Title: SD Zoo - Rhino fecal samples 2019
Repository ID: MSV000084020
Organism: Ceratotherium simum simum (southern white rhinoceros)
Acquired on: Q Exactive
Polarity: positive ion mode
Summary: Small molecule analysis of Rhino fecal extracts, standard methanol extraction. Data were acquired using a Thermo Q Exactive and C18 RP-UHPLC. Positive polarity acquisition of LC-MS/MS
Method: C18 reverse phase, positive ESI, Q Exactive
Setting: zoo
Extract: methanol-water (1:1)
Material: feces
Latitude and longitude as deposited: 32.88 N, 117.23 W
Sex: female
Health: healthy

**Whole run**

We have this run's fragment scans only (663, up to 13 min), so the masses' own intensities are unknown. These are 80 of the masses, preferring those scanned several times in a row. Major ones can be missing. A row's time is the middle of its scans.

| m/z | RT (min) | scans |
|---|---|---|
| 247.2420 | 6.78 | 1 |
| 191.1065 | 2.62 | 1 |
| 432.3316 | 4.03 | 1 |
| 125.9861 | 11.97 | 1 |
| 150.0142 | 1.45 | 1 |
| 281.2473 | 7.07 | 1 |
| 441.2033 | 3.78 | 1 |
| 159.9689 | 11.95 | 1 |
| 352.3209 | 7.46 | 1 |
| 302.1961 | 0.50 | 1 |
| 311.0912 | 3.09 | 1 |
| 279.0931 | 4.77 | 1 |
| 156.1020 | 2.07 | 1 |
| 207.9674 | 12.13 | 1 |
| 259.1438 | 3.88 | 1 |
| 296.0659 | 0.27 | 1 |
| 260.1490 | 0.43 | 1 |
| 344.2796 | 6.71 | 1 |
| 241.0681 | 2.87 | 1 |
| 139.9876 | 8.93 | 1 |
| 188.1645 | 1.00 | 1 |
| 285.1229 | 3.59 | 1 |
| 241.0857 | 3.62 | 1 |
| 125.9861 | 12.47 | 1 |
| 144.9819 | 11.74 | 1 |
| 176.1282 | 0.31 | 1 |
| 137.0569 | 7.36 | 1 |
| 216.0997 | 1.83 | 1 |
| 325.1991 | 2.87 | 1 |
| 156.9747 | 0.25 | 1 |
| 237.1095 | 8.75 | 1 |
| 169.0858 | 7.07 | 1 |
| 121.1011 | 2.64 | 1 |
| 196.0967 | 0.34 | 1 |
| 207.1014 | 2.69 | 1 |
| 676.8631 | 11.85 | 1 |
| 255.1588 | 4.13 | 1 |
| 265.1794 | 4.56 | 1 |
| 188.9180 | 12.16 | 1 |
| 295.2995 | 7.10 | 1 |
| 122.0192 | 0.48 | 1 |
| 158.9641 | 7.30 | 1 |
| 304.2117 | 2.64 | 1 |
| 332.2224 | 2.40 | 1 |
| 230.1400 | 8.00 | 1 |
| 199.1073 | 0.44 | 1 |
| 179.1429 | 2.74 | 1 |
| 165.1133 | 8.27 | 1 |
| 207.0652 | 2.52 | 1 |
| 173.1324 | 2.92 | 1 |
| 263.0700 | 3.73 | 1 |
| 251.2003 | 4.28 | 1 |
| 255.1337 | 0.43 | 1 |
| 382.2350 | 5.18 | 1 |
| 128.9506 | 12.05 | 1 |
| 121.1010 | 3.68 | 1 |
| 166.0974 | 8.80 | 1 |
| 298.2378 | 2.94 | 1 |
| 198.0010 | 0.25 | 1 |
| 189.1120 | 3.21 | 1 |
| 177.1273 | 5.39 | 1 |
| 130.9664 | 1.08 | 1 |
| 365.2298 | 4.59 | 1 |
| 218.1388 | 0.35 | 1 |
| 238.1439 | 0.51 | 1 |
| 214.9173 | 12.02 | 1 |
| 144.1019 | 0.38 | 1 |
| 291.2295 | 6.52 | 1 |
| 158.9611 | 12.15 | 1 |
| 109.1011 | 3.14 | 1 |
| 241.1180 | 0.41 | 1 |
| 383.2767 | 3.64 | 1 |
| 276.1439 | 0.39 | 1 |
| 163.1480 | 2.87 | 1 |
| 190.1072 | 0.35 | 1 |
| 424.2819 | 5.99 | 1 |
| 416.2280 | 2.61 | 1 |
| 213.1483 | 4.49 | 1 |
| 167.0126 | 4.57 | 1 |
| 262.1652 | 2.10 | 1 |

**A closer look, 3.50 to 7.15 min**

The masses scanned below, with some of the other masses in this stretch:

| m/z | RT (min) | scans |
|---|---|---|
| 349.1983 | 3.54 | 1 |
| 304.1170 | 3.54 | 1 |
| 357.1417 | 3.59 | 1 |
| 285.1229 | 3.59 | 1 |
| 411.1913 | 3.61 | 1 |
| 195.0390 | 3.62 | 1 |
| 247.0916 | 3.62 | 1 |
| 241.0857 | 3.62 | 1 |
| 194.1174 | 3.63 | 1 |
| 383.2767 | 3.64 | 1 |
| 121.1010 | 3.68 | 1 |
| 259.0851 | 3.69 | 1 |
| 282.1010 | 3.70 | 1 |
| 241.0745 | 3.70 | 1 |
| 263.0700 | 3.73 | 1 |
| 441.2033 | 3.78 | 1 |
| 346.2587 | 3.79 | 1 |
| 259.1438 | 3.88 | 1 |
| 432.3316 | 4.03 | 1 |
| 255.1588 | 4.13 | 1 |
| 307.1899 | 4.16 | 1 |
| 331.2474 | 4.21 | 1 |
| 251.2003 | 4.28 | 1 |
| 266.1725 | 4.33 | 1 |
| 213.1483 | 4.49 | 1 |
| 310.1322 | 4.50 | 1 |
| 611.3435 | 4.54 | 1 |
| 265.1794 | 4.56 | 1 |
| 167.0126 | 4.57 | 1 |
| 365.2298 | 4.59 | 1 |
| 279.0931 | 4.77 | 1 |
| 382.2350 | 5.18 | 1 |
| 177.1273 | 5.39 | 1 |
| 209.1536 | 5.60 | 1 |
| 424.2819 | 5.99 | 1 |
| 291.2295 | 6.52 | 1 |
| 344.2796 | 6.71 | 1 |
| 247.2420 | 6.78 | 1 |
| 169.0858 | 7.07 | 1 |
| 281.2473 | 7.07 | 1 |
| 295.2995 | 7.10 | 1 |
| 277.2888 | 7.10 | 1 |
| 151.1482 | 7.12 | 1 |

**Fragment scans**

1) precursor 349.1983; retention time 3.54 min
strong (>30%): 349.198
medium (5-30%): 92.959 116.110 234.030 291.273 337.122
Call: Ion formula probably C18H30NaO5+. Another ion of the same compound would help confirm this.

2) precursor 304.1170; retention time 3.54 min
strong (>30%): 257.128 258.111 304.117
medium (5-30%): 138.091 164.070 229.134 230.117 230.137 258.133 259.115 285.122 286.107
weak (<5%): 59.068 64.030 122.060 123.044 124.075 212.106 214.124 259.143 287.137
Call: Mass differences fit H2O to 286.107, CH2O2 to 258.111, C2H2O3 to 230.117.

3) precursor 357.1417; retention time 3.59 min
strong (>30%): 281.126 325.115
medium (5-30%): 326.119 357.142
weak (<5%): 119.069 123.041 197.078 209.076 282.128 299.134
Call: Likely formula C17H22N2O5 ([M+Na]+, ion C17H22N2NaO5+). (p = 0.80).
Annotated peaks: 123.041 = C5H8NaO2+ | 281.126 = C15H18N2NaO2+ (C2H4O3 lost) | 325.115 = C16H18N2NaO4+ (CH4O lost) | 357.142 = C17H22N2NaO5+ (precursor)

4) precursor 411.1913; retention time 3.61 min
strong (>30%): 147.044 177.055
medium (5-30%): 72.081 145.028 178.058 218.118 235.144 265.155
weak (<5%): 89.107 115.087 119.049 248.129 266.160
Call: [M+H]+ of C23H26N2O5, probably COc1cc(C=CC(=O)NCCCCNC(=O)C=Cc2ccc(O)cc2)ccc1O. (p = 0.71).
Annotated peaks: 72.081 = C4H10N+ | 145.028 = C9H5O2+ | 147.044 = C9H7O2+ coumaroyl acylium | 177.055 = C10H9O3+ feruloyl acylium | 218.118 = C13H16NO2+ (*CCCCNC(=O)C=Cc1ccc(O)cc1) | 235.144 = C13H19N2O2+ (*NCCCCNC(=O)C=Cc1ccc(O)cc1) | 248.129 = C14H18NO3+ (*CCCCNC(=O)C=Cc1ccc(O)c(OC)c1) | 265.155 = C14H21N2O3+ (C9H6O2 lost)
Ranked candidates for C23H26N2O5 [M+H]+: COc1cc(C=CC(=O)NCCCCNC(=O)C=Cc2ccc(O)cc2)ccc1O (71%) | Coumaroyl feruloylputrescine, COc1cc(C=CC(=O)N(CCCCN)C(=O)C=Cc2ccc(O)cc2)ccc1O (4%) | none of these (25%)

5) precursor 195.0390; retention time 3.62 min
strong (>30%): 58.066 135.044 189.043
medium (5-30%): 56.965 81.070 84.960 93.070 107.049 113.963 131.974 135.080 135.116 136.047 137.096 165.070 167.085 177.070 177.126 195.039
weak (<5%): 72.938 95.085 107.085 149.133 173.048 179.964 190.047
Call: No confident match or formula.

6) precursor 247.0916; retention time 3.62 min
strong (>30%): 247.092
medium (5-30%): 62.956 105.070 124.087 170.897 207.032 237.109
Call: Likely siloxane background ion. This scan alone may not settle the call. (p = 0.93)

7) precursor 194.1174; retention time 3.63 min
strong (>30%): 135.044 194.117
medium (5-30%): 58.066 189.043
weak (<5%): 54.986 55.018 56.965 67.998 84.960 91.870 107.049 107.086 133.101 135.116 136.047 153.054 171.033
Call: [M]+ of C11H16NO2; best candidate, uncertain: (4-carboxyphenyl)methyl-trimethylazanium, C[N+](C)(C)Cc1ccc(C(=O)O)cc1. (p = 0.55).
Annotated peaks: 58.066 = C3H8N+ (C8H8O2 lost) | 107.049 = C7H7O+ (C4H9NO lost) | 135.044 = C8H7O2+ (C3H9N lost) | 194.117 = C11H16NO2+ (precursor)
Ranked candidates for C11H16NO2 [M]+: (4-carboxyphenyl)methyl-trimethylazanium, C[N+](C)(C)Cc1ccc(C(=O)O)cc1 (55%) | (3-carboxyphenyl)methyl-trimethylazanium, C[N+](C)(C)Cc1cccc(C(=O)O)c1 (6%) | none of these (39%)

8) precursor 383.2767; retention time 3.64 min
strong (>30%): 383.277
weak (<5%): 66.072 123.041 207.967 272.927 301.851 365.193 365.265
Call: Ion formula probably C20H40NaO5+. This scan alone may not settle the call.

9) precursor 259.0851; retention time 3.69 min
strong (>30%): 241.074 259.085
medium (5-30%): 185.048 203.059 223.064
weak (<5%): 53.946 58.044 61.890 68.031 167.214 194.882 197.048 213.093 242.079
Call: Likely metal adduct ion. (p = 0.90)

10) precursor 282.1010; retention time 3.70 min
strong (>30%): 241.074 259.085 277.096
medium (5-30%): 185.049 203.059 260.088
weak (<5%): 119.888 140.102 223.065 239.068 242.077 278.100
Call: Likely metal adduct ion. (p = 0.75)

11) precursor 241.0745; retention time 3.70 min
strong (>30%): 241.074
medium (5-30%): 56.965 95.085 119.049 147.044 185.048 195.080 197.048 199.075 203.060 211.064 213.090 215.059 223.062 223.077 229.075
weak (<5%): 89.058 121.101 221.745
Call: Reads as calcium adduct ion (CaC7H20NO3Cl+). (p = 0.51)

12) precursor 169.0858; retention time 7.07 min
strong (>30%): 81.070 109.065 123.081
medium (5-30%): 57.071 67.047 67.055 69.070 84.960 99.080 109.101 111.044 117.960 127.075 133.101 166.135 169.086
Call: Likely formula C9H12O3 ([M+H]+, ion C9H13O3+). (p = 0.93).
Annotated peaks: 67.055 = C5H7+ (C4H6O3 lost) | 69.070 = C5H9+ (C4H4O3 lost) | 81.070 = C6H9+ (C3H4O3 lost) | 99.080 = C6H11O+ (C3H2O2 lost) | 109.065 = C7H9O+ (C2H4O2 lost) | 111.044 = C6H7O2+ (C3H6O lost) | 123.081 = C8H11O+ (CH2O2 lost) | 127.075 = C7H11O2+ (C2H2O lost) | 169.086 = C9H13O3+ (precursor)
Ranked candidates for C9H12O3 [M+H]+: 3-methyl-2-(3-oxobutyl)-2H-furan-5-one, CC(=O)CCC1OC(=O)C=C1C (40%) | 3,5-dimethyl-5-(2-oxopropyl)furan-2-one, CC(=O)CC1(C)C=C(C)C(=O)O1 (10%) | CC(=O)CCC1=C(C)COC1=O (in silico) (5%) | none of these (45%)

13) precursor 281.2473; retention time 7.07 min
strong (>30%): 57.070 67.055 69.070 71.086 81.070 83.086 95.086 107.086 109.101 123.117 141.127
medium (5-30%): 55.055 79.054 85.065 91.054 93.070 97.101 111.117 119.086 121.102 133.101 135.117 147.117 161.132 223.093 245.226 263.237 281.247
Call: Ion formula C18H33O2+; adduct and structure open. (p = 1.00).
Annotated peaks: 55.055 = C4H7+ | 57.070 = C4H9+ | 67.055 = C5H7+ | 69.070 = C5H9+ | 71.086 = C5H11+ | 79.054 = C6H7+ | 81.070 = C6H9+ | 83.086 = C6H11+ (C12H22O2 lost) | 85.065 = C5H9O+ (C13H24O lost) | 91.054 = C7H7+ | 93.070 = C7H9+ (C11H24O2 lost) | 95.086 = C7H11+ (C11H22O2 lost) | 97.101 = C7H13+ (C11H20O2 lost) | 107.086 = C8H11+ (C10H22O2 lost) | 109.101 = C8H13+ (C10H20O2 lost) | 111.117 = C8H15+ (C10H18O2 lost) | 119.086 = C9H11+ | 121.102 = C9H13+ (C9H20O2 lost) | 123.117 = C9H15+ (C9H18O2 lost) | 133.101 = C10H13+ | 135.117 = C10H15+ (C8H18O2 lost) | 141.127 = C9H17O+ (C9H16O lost) | 147.117 = C11H15+ | 245.226 = C18H29+ (2 H2O lost) | 263.237 = C18H31O+ (H2O lost) | 281.247 = C18H33O2+ (precursor)

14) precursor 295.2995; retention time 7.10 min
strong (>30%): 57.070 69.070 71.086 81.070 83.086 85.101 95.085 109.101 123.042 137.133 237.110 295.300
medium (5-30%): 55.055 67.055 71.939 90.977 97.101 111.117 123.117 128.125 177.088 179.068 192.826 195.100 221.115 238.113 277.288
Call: Ion formula C20H39O+; adduct and structure open. (p = 1.00).
Annotated peaks: 55.055 = C4H7+ | 57.070 = C4H9+ | 67.055 = C5H7+ | 69.070 = C5H9+ | 71.086 = C5H11+ | 81.070 = C6H9+ | 83.086 = C6H11+ | 85.101 = C6H13+ | 95.085 = C7H11+ | 97.101 = C7H13+ (C13H26O lost) | 109.101 = C8H13+ (C12H26O lost) | 111.117 = C8H15+ (C12H24O lost) | 123.117 = C9H15+ (C11H24O lost) | 137.133 = C10H17+ (C10H22O lost) | 277.288 = C20H37+ (H2O lost) | 295.300 = C20H39O+ (precursor)

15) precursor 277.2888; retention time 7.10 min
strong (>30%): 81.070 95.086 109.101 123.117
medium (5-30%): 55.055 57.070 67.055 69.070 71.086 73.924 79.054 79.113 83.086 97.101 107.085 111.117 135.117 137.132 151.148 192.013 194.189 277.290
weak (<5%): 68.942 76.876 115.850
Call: Ion formula C20H37+; adduct and structure open. (p = 1.00).
Annotated peaks: 55.055 = C4H7+ | 57.070 = C4H9+ | 67.055 = C5H7+ | 69.070 = C5H9+ | 71.086 = C5H11+ | 79.054 = C6H7+ (C14H30 lost) | 81.070 = C6H9+ (C14H28 lost) | 83.086 = C6H11+ (C14H26 lost) | 95.086 = C7H11+ (C13H26 lost) | 97.101 = C7H13+ (C13H24 lost) | 107.085 = C8H11+ (C12H26 lost) | 109.101 = C8H13+ (C12H24 lost) | 111.117 = C8H15+ (C12H22 lost) | 123.117 = C9H15+ (C11H22 lost) | 135.117 = C10H15+ (C10H22 lost) | 137.132 = C10H17+ (C10H20 lost) | 151.148 = C11H19+ (C9H18 lost) | 277.290 = C20H37+ (precursor)
Ranked candidates for C20H38O [M+H-H2O]+: 3,11,15-trimethyl-7-methylidenehexadec-2-en-1-ol, C=C(CCCC(C)=CCO)CCCC(C)CCCC(C)C (7%) | 3,7,11,15-tetramethylhexadec-1-yn-3-ol, C#CC(C)(O)CCCC(C)CCCC(C)CCCC(C)C (4%) | 2,6,11,15-tetramethylhexadeca-2,6-dien-8-ol, CC(C)=CCCC(C)=CC(O)CCC(C)CCCC(C)C (4%) | none of these (85%)

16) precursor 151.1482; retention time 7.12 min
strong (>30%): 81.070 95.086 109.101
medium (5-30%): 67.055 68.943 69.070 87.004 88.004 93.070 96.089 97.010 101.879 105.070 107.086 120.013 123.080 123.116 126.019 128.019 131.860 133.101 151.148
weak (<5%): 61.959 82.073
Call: Ion formula C11H19+; adduct and structure open. (p = 1.00).
Annotated peaks: 67.055 = C5H7+ (C6H12 lost) | 69.070 = C5H9+ (C6H10 lost) | 81.070 = C6H9+ (C5H10 lost) | 93.070 = C7H9+ (C4H10 lost) | 95.086 = C7H11+ (C4H8 lost) | 107.086 = C8H11+ (C3H8 lost) | 109.101 = C8H13+ (C3H6 lost) | 151.148 = C11H19+ (precursor)

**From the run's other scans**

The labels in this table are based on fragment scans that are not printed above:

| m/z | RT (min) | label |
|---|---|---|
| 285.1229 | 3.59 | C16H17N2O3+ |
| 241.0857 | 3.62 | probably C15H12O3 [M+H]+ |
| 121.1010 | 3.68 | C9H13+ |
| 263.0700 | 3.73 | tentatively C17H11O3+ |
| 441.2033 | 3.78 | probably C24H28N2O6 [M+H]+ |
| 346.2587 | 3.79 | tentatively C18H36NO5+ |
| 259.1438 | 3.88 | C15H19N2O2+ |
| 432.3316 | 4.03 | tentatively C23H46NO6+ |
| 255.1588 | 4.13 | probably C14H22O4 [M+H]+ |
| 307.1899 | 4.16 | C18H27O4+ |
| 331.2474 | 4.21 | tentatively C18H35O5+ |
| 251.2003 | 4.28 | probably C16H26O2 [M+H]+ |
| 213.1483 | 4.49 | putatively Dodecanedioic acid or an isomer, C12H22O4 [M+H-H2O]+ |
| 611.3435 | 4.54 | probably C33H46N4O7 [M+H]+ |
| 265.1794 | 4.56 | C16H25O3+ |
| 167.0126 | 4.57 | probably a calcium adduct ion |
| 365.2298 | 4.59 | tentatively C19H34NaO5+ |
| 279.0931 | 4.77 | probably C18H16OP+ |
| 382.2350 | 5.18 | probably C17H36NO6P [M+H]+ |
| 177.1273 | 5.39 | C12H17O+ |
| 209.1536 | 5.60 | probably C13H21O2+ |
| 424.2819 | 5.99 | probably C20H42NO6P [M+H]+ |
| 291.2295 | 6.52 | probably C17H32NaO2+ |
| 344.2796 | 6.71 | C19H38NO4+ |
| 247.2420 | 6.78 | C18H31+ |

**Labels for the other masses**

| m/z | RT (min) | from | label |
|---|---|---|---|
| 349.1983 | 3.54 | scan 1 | tentatively C18H30NaO5+ |
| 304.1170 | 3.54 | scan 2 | no label |
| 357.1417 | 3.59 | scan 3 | probably C17H22N2O5 [M+Na]+ |
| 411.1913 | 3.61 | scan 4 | likely COc1cc(C=CC(=O)NCCCCNC(=O)C=Cc2ccc(O)cc2)ccc1O, C23H26N2O5 [M+H]+ |
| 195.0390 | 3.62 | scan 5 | no label |
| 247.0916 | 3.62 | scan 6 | probably a siloxane background ion |
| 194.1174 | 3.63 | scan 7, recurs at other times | tentatively (4-carboxyphenyl)methyl-trimethylazanium, C11H16NO2 [M]+, usually a lab contaminant (perhaps background, or a peak's tail) |
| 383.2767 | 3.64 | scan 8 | tentatively C20H40NaO5+ |
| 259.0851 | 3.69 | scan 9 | probably a metal adduct ion |
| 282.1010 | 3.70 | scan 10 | probably a metal adduct ion |
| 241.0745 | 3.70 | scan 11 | probably a calcium adduct ion |
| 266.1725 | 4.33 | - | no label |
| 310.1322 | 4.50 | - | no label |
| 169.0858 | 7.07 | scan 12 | probably C9H12O3 [M+H]+ |
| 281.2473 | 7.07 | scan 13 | C18H33O2+ |
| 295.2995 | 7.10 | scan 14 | C20H39O+ |
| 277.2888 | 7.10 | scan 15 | C20H37+ |
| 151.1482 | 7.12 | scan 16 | C11H19+ |